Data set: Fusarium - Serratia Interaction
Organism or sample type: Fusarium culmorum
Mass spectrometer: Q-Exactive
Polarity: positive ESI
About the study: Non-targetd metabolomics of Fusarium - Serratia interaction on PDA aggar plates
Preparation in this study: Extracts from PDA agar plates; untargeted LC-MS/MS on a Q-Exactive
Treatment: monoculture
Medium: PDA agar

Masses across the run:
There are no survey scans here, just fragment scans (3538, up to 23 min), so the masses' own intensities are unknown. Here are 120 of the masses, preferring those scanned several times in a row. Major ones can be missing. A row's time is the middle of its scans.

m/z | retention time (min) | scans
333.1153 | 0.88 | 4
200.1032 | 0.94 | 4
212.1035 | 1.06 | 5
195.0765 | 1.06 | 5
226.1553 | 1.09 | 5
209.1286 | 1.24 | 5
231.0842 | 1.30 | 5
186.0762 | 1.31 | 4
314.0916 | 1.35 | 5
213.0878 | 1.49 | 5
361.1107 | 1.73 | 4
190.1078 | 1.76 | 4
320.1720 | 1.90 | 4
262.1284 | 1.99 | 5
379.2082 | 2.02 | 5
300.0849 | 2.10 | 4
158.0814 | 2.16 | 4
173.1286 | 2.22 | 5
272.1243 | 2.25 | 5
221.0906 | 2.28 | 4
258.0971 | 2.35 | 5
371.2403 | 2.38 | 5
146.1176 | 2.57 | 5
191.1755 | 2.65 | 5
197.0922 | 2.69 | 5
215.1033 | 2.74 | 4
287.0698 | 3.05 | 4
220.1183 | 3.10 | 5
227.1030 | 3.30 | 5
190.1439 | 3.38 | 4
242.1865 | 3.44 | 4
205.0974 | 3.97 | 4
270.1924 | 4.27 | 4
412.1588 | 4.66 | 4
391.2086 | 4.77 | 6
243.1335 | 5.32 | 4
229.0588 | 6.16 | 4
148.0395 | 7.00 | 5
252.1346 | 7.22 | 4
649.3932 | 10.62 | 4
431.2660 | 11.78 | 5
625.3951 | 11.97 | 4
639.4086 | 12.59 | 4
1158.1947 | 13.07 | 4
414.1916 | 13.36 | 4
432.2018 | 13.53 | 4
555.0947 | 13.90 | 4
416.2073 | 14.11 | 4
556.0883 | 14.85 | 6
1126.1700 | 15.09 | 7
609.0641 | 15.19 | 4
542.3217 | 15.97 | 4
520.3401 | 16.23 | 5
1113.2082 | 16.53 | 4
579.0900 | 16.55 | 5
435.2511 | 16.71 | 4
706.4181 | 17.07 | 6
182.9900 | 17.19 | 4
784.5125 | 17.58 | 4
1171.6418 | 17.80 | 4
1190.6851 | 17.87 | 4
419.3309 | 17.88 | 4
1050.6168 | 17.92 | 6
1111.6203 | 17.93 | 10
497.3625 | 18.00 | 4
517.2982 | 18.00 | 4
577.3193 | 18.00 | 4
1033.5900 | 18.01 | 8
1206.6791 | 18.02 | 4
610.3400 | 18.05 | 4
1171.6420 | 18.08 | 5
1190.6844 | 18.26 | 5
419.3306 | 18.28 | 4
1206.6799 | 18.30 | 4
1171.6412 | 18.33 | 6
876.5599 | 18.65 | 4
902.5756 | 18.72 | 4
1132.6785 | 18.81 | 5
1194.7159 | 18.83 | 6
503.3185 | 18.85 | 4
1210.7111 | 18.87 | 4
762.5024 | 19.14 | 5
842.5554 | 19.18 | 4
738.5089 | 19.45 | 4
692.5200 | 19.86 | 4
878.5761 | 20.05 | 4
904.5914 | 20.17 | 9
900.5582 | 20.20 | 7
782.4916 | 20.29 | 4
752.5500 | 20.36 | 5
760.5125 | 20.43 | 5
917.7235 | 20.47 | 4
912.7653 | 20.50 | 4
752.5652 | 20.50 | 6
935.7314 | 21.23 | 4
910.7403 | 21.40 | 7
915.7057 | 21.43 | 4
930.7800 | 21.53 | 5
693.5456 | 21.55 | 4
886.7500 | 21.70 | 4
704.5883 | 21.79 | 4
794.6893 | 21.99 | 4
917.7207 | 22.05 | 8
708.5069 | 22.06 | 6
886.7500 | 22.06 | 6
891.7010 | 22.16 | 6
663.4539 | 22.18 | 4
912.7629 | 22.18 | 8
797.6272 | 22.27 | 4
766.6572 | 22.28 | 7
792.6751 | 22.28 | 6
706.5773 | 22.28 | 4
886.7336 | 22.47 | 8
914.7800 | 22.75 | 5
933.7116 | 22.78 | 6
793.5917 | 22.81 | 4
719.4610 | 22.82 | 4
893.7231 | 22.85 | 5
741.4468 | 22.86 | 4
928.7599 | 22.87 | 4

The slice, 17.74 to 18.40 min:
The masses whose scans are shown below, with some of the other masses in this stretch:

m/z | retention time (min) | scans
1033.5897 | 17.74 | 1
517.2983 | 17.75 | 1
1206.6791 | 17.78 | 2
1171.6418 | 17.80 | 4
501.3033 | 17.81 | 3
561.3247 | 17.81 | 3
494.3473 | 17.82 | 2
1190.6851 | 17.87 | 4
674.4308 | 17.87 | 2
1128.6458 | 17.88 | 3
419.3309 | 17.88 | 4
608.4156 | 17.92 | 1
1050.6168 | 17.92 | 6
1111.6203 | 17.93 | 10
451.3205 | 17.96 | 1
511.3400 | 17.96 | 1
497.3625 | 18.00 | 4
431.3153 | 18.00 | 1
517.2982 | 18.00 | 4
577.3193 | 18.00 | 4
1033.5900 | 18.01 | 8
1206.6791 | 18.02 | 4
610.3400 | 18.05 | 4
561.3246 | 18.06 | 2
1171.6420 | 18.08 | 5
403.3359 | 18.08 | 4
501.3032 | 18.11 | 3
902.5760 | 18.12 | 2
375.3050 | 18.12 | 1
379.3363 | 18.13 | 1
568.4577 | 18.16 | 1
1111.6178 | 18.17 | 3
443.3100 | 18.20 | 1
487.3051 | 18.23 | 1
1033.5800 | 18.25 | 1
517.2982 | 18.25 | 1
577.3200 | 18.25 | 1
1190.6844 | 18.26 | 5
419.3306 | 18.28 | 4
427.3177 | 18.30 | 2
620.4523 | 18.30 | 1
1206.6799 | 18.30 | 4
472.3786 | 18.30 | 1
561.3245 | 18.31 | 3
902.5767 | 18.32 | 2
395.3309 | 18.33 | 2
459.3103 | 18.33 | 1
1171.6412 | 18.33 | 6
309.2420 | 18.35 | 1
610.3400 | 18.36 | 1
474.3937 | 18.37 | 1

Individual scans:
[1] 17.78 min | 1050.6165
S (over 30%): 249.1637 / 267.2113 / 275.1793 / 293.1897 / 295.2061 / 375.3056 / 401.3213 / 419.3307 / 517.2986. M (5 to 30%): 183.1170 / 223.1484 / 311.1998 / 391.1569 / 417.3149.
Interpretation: Formula: undetermined. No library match.

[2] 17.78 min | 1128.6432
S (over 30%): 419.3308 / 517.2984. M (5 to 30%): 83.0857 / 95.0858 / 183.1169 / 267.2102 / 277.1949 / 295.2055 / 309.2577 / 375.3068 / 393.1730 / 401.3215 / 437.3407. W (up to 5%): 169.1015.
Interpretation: Fragments with one fitting formula: 95.0858 C7H11+, 83.0857 C6H11+. Formula: undetermined. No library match.

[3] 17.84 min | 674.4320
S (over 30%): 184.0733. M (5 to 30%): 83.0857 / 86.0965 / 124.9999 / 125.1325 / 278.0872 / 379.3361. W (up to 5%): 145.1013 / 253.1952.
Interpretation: Candidate ion formulas, none certain: C35H66NO7P2+ 0.51. Top candidate: [M+H]+ of C35H65NO7P2. Under C35H66NO7P2+: peaks explained: 379.3361 C28H43+, 253.1952 C19H25+, 184.0733 C5H15NO4P+, 145.1013 C11H13+, 125.1325 C9H17+, 124.9999 C2H6O4P+, 86.0965 C5H12N+, 83.0857 C6H11+. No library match.

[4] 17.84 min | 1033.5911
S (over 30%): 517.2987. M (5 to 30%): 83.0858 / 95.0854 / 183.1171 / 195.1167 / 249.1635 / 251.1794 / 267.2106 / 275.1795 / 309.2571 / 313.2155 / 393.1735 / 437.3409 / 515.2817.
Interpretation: The ion at 517.2987 would be the monomer if this is a proton-bound dimer. Fragments with one fitting formula: 95.0854 C7H11+, 83.0858 C6H11+. Formula: undetermined. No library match.

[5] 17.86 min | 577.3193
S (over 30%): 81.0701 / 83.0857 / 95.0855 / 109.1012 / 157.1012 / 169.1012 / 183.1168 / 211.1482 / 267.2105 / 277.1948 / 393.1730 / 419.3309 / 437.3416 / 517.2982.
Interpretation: Mass differences fit C2H4O2 to 517.2982. Fragments with one fitting formula: 169.1012 C13H13+, 157.1012 C12H13+, 109.1012 C8H13+, 95.0855 C7H11+, 83.0857 C6H11+, 81.0701 C6H9+. Candidate ion formulas, none certain: C32H51O5P2+ 0.12. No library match.

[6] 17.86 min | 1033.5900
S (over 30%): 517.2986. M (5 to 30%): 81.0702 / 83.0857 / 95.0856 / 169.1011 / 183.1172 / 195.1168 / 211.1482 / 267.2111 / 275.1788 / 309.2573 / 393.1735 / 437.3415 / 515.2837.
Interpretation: The ion at 517.2986 would be the monomer if this is a proton-bound dimer. Fragments with one fitting formula: 169.1011 C13H13+, 95.0856 C7H11+, 83.0857 C6H11+, 81.0702 C6H9+. Formula: undetermined. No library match.

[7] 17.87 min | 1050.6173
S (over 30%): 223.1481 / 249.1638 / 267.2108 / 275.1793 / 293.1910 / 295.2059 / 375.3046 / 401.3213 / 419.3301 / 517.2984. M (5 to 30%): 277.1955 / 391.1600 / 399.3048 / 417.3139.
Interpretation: Formula: undetermined. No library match.

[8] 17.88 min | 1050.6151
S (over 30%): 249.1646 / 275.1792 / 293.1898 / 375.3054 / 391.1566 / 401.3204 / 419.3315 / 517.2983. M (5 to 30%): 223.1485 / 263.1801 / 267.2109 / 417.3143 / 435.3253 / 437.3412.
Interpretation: Formula: undetermined. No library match.

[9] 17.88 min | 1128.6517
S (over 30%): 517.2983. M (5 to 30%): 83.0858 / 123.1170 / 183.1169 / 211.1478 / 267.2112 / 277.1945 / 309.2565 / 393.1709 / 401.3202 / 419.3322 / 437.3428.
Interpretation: Fragments with one fitting formula: 123.1170 C9H15+, 83.0858 C6H11+. Formula: undetermined. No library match.

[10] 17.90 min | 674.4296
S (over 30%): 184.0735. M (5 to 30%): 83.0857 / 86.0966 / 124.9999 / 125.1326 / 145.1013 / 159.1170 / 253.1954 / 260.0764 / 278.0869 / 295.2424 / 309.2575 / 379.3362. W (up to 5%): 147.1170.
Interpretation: Fragments with one fitting formula: 159.1170 C12H15+, 145.1013 C11H13+, 125.1326 C9H17+, 86.0966 C5H12N+, 83.0857 C6H11+. Candidate ion formulas, none certain: C35H66NO7P2+ 0.30; C38H60NO9+ 0.08. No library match.

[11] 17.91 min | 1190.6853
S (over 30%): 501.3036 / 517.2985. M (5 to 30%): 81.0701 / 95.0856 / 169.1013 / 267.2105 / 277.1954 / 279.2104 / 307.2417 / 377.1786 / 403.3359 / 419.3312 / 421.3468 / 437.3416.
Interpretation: Fragments with one fitting formula: 169.1013 C13H13+, 95.0856 C7H11+, 81.0701 C6H9+. Formula: undetermined. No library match.

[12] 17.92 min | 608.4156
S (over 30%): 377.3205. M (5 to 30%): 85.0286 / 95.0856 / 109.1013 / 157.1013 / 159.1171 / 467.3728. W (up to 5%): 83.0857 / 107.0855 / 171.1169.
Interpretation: Ion C34H58NO8+, likely [M+NH4]+ of C34H54O8; structure open. Much of the strong signal is not assigned to this ion.

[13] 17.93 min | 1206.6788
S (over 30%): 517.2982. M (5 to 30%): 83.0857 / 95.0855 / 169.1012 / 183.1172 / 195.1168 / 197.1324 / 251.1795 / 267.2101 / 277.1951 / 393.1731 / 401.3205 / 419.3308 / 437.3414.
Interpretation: Ion C64H104NO16S2+, likely [2M+NH4]+ of C32H50O8S; structure open. Another ion of the same compound would help confirm this. Estimated probability 0.73.
Fragment ions: 437.3414 = C30H45O2+; 419.3308 = C30H43O+; 401.3205 = C30H41+; 393.1731 = C21H29O5S+; 277.1951 = C21H25+; 267.2101 = C20H27+; 251.1795 = C19H23+; 197.1324 = C15H17+; 195.1168 = C15H15+; 183.1172 = C14H15+; 169.1012 = C13H13+; 95.0855 = C7H11+; 83.0857 = C6H11+

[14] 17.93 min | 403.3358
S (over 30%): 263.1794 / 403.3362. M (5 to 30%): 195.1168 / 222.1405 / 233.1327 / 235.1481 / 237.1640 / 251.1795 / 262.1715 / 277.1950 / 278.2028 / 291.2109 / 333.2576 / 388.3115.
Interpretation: Candidate ion formulas, none certain: C30H43+ 0.87. Under C30H43+: assigned ions: 333.2576 C25H33+, 291.2109 C22H27+, 277.1950 C21H25+, 263.1794 C20H23+, 251.1795 C19H23+, 237.1640 C18H21+, 235.1481 C18H19+, 233.1327 C18H17+, 195.1168 C15H15+. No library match.

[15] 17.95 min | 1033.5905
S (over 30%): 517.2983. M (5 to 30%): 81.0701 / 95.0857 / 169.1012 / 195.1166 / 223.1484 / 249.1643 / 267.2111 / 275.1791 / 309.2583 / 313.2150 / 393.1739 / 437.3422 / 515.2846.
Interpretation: The ion at 517.2983 would be the monomer if this is a proton-bound dimer. Fragments with one fitting formula: 169.1012 C13H13+, 95.0857 C7H11+, 81.0701 C6H9+. Formula: undetermined. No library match.

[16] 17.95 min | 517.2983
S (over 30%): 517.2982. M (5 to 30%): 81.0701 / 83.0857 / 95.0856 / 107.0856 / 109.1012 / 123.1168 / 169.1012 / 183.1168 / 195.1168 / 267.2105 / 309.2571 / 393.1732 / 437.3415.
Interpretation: Mass differences fit SO3 to 437.3415. Candidate ion formulas, none certain: C30H45O5S+ 0.78. Under C30H45O5S+: fragments: 437.3415 C30H45O2+, 393.1732 C21H29O5S+, 309.2571 C23H33+, 267.2105 C20H27+, 195.1168 C15H15+, 183.1168 C14H15+, 169.1012 C13H13+, 123.1168 C9H15+, 109.1012 C8H13+, 107.0856 C8H11+, 95.0856 C7H11+, 83.0857 C6H11+, 81.0701 C6H9+. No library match.

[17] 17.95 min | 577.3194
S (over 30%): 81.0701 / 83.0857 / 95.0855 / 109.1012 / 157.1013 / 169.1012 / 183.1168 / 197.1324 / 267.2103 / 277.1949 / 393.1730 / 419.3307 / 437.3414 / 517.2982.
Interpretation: Comes out with scan 13, and the two masses fit one molecule, C32H50O8S, as [2M+NH4]+ there and [M+H-H2O]+ here. Going by this scan only: Mass differences fit C2H4O2 to 517.2982. Fragments with one fitting formula: 169.1012 C13H13+, 157.1013 C12H13+, 109.1012 C8H13+, 95.0855 C7H11+, 83.0857 C6H11+, 81.0701 C6H9+. Candidate ion formulas, none certain: C32H51O5P2+ 0.14. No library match.

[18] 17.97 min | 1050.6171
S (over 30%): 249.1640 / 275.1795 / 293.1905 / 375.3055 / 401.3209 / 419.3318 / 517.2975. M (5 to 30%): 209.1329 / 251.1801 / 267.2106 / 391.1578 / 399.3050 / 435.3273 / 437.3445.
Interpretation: Formula: undetermined. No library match.

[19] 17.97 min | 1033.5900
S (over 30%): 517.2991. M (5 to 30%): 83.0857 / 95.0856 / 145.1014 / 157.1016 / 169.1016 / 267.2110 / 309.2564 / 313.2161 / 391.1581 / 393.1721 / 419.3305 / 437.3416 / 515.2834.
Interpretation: The ion at 517.2991 would be the monomer if this is a proton-bound dimer. Fragments with one fitting formula: 169.1016 C13H13+, 157.1016 C12H13+, 145.1014 C11H13+, 95.0856 C7H11+, 83.0857 C6H11+. Formula: undetermined. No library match.

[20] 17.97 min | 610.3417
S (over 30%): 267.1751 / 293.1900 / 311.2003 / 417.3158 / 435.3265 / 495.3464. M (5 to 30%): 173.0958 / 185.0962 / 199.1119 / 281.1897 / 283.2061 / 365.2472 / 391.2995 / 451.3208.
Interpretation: Candidate ion formulas, none certain: C32H54NO6P2+ 0.24. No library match.

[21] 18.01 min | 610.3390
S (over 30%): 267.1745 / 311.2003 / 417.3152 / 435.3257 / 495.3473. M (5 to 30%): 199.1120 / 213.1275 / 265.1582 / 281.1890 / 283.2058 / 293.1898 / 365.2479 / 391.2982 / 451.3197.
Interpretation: Candidate ion formulas, none certain: C35H48NO8+ 0.50. Under C35H48NO8+: assigned ions: 495.3473 C32H47O4+, 451.3197 C30H43O3+, 435.3257 C30H43O2+, 417.3152 C30H41O+, 391.2982 C28H39O+, 365.2479 C25H33O2+, 311.2003 C21H27O2+, 293.1898 C21H25O+, 283.2058 C20H27O+, 281.1890 C20H25O+, 267.1745 C19H23O+, 265.1582 C19H21O+, 213.1275 C15H17O+, 199.1120 C14H15O+. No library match.

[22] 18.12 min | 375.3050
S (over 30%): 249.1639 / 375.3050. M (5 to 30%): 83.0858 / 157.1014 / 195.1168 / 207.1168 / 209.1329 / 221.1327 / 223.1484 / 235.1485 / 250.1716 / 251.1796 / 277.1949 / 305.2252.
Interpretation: Tentative composition C28H39+. This scan alone may not settle the call. Estimated probability 0.85.
Fragment ions: 375.3050 = precursor; 305.2252 = C23H29+; 277.1949 = C21H25+; 251.1796 = C19H23+; 250.1716 = C19H22+•; 249.1639 = C19H21+; 235.1485 = C18H19+; 223.1484 = C17H19+; 221.1327 = C17H17+; 209.1329 = C16H17+; 207.1168 = C16H15+; 195.1168 = C15H15+; 157.1014 = C12H13+; 83.0858 = C6H11+

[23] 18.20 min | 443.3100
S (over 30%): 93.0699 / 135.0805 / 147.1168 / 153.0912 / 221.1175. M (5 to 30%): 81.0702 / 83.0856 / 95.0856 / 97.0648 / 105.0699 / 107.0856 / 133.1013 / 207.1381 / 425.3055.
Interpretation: Fragments with one fitting formula: 147.1168 C11H15+, 133.1013 C10H13+, 107.0856 C8H11+, 105.0699 C8H9+, 95.0856 C7H11+, 93.0699 C7H9+, 83.0856 C6H11+, 81.0702 C6H9+. Formula: undetermined. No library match.

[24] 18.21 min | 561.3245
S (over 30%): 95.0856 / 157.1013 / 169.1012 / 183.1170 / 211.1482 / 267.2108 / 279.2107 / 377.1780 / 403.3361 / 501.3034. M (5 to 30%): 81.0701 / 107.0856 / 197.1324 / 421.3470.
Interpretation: Tentative composition C32H49O6S+. Estimated probability 0.67.
Ranked candidates for C32H50O7S [M+H-H2O]+: C=C(CCC(C)C1CC=C2C3=C(C(O)C(OC(C)=O)C21C)C1(C)CCC(OS(=O)(=O)O)C(C)(C)C1CC3)C(C)C: 0.11; something else: 0.89
Fragment ions: 501.3034 = C30H45O4S+; 421.3470 = C30H45O+; 403.3361 = C30H43+; 377.1780 = C21H29O4S+; 279.2107 = C21H27+; 267.2108 = C20H27+; 211.1482 = C16H19+; 197.1324 = C15H17+; 183.1170 = C14H15+; 169.1012 = C13H13+; 157.1013 = C12H13+; 107.0856 = C8H11+; 95.0856 = C7H11+; 81.0701 = C6H9+

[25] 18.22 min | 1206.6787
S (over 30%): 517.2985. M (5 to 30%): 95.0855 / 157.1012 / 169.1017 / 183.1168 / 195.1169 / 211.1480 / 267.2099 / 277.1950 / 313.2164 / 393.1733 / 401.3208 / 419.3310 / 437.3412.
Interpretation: Ion C64H104NO16S2+, likely [2M+NH4]+ of C32H50O8S; structure open. Another ion of the same compound would help confirm this. Estimated probability 0.71.
Fragment ions: 437.3412 = C30H45O2+; 419.3310 = C30H43O+; 401.3208 = C30H41+; 393.1733 = C21H29O5S+; 313.2164 = C21H29O2+; 277.1950 = C21H25+; 267.2099 = C20H27+; 211.1480 = C16H19+; 195.1169 = C15H15+; 183.1168 = C14H15+; 169.1017 = C13H13+; 157.1012 = C12H13+; 95.0855 = C7H11+

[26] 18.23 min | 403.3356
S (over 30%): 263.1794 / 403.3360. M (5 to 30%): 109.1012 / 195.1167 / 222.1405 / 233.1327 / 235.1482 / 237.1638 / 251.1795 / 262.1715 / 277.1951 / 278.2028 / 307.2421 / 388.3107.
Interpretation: Candidate ion formulas, none certain: C30H43+ 0.85. Under C30H43+: assigned product ions: 307.2421 C23H31+, 277.1951 C21H25+, 263.1794 C20H23+, 251.1795 C19H23+, 237.1638 C18H21+, 235.1482 C18H19+, 233.1327 C18H17+, 195.1167 C15H15+, 109.1012 C8H13+. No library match.

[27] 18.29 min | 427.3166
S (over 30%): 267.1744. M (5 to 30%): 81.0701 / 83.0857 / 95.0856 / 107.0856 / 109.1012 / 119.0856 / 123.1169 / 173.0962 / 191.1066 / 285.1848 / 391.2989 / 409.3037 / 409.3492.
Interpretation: Fragments with one fitting formula: 123.1169 C9H15+, 119.0856 C9H11+, 109.1012 C8H13+, 107.0856 C8H11+, 95.0856 C7H11+, 83.0857 C6H11+, 81.0701 C6H9+. Formula: undetermined. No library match.

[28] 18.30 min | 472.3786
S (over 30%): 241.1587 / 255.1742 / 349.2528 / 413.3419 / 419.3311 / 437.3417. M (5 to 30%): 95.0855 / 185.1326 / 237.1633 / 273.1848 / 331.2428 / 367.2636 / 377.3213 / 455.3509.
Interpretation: Ion C30H50NO3+, likely [M+NH4]+ of C30H46O3; structure open. Estimated probability 0.81.
Fragment ions: 455.3509 = C30H47O3+; 437.3417 = C30H45O2+; 419.3311 = C30H43O+; 413.3419 = C28H45O2+; 377.3213 = C28H41+; 273.1848 = C18H25O2+; 255.1742 = C18H23O+; 241.1587 = C17H21O+; 237.1633 = C18H21+; 185.1326 = C14H17+; 95.0855 = C7H11+

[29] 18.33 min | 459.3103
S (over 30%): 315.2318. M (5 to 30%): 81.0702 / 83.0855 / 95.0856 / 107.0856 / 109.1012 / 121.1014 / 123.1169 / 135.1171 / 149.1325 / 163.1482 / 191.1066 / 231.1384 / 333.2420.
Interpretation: Ion C28H43O5+, likely [M+H]+ of C28H42O5; structure open. Estimated probability 0.87. Likely class: Prenol lipids.
Ranked candidates for C28H42O5 [M+H]+: Chaxine B, CC(C)C(C)C=CC(C)C1CCC2C(=CC(=O)OC3(C)CCC(O)CC3=O)C(=O)CCC21C: 0.36; CC(C)C(C)C=CC(C)C1CCC2C(=CC(=O)OC3CCC(C)(O)C(=O)C3)C(=O)CCC21C: 0.13; something else: 0.51
Fragment ions: 333.2420 = C21H33O3+; 315.2318 = C21H31O2+; 231.1384 = C15H19O2+; 191.1066 = C12H15O2+; 163.1482 = C12H19+; 149.1325 = C11H17+; 135.1171 = C10H15+; 123.1169 = C9H15+; 121.1014 = C9H13+; 109.1012 = C8H13+; 107.0856 = C8H11+; 95.0856 = C7H11+; 83.0855 = C6H11+; 81.0702 = C6H9+

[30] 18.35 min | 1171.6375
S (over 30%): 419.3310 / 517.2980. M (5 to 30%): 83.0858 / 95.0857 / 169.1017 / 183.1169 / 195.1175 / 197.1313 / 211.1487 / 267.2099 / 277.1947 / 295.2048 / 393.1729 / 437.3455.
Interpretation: Fragments with one fitting formula: 169.1017 C13H13+, 95.0857 C7H11+, 83.0858 C6H11+. Formula: undetermined. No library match.

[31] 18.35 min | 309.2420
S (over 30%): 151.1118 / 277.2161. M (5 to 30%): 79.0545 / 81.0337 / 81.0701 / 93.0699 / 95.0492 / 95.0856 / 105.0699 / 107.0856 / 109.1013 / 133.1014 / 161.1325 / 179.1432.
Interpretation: Probably FA 18:3;O methyl ester, C19H32O3, as [M+H]+. Estimated probability 0.75.
Fragment ions: 277.2161 = C18H29O2+; 179.1432 = C12H19O+; 161.1325 = C12H17+; 151.1118 = C10H15O+; 133.1014 = C10H13+; 109.1013 = C8H13+; 107.0856 = C8H11+; 105.0699 = C8H9+; 95.0856 = C7H11+; 95.0492 = C6H7O+; 93.0699 = C7H9+; 81.0701 = C6H9+; 81.0337 = C5H5O+; 79.0545 = C6H7+

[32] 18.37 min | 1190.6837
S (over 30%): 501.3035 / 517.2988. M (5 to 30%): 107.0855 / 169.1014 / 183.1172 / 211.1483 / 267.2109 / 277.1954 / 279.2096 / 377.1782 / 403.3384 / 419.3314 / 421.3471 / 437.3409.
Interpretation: Fragments with one fitting formula: 169.1014 C13H13+, 107.0855 C8H11+. Formula: undetermined. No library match.

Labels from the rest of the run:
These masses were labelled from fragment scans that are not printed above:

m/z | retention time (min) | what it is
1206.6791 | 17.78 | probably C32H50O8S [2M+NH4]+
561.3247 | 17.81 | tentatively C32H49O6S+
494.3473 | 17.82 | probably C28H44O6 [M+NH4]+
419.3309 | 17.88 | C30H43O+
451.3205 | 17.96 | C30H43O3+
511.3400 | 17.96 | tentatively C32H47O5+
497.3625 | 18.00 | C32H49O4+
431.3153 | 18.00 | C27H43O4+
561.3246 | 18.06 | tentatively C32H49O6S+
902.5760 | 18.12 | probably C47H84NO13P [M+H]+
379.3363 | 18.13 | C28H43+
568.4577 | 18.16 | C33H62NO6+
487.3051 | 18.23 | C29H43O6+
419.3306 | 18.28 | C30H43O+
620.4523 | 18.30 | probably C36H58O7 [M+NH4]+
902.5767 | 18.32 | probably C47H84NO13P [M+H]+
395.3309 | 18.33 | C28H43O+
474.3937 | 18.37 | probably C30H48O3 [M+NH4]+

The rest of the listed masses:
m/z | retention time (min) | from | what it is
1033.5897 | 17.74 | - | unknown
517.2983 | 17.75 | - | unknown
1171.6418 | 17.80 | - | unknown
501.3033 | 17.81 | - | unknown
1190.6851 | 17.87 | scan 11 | unknown
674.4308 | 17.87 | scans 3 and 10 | unknown
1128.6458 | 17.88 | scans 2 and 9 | unknown
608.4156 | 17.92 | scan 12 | probably C34H54O8 [M+NH4]+ (the spectrum may be mixed)
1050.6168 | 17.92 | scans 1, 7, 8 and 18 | unknown
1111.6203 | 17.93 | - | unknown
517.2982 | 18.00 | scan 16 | unknown
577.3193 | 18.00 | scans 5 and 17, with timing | probably [M+H-H2O]+ of the molecule that gives 1206.6791 (C32H50O8S)
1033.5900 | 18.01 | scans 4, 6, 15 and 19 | unknown
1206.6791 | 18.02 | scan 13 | probably C32H50O8S [2M+NH4]+
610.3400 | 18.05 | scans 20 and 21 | unknown
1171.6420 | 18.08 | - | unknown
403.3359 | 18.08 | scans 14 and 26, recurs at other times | unknown (perhaps background, or a peak's tail)
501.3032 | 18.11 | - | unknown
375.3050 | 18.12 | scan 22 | tentatively C28H39+
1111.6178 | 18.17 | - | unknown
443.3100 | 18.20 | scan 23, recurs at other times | unknown (perhaps background, or a peak's tail)
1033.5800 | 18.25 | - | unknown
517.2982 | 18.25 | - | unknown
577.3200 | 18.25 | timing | probably [M+H-H2O]+ of the molecule that gives 1206.6799 (C32H50O8S)
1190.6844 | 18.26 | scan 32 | unknown
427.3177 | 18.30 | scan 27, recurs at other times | unknown (perhaps background, or a peak's tail)
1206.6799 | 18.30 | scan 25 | probably C32H50O8S [2M+NH4]+
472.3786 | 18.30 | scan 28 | probably C30H46O3 [M+NH4]+
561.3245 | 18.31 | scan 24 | tentatively C32H49O6S+
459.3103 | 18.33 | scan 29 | probably C28H42O5 [M+H]+
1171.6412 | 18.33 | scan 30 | unknown
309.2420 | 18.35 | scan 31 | likely FA 18:3;O methyl ester, C19H32O3 [M+H]+
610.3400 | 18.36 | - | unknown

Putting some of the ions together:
- At 18.02 min, 2 masses probably come from one molecule, C32H50O8S: 1206.6791 [2M+NH4]+ and 577.3193 [M+H-H2O]+.
- At 18.30 min, 2 masses probably come from one molecule, C32H50O8S: 1206.6799 [2M+NH4]+ and 577.3200 [M+H-H2O]+.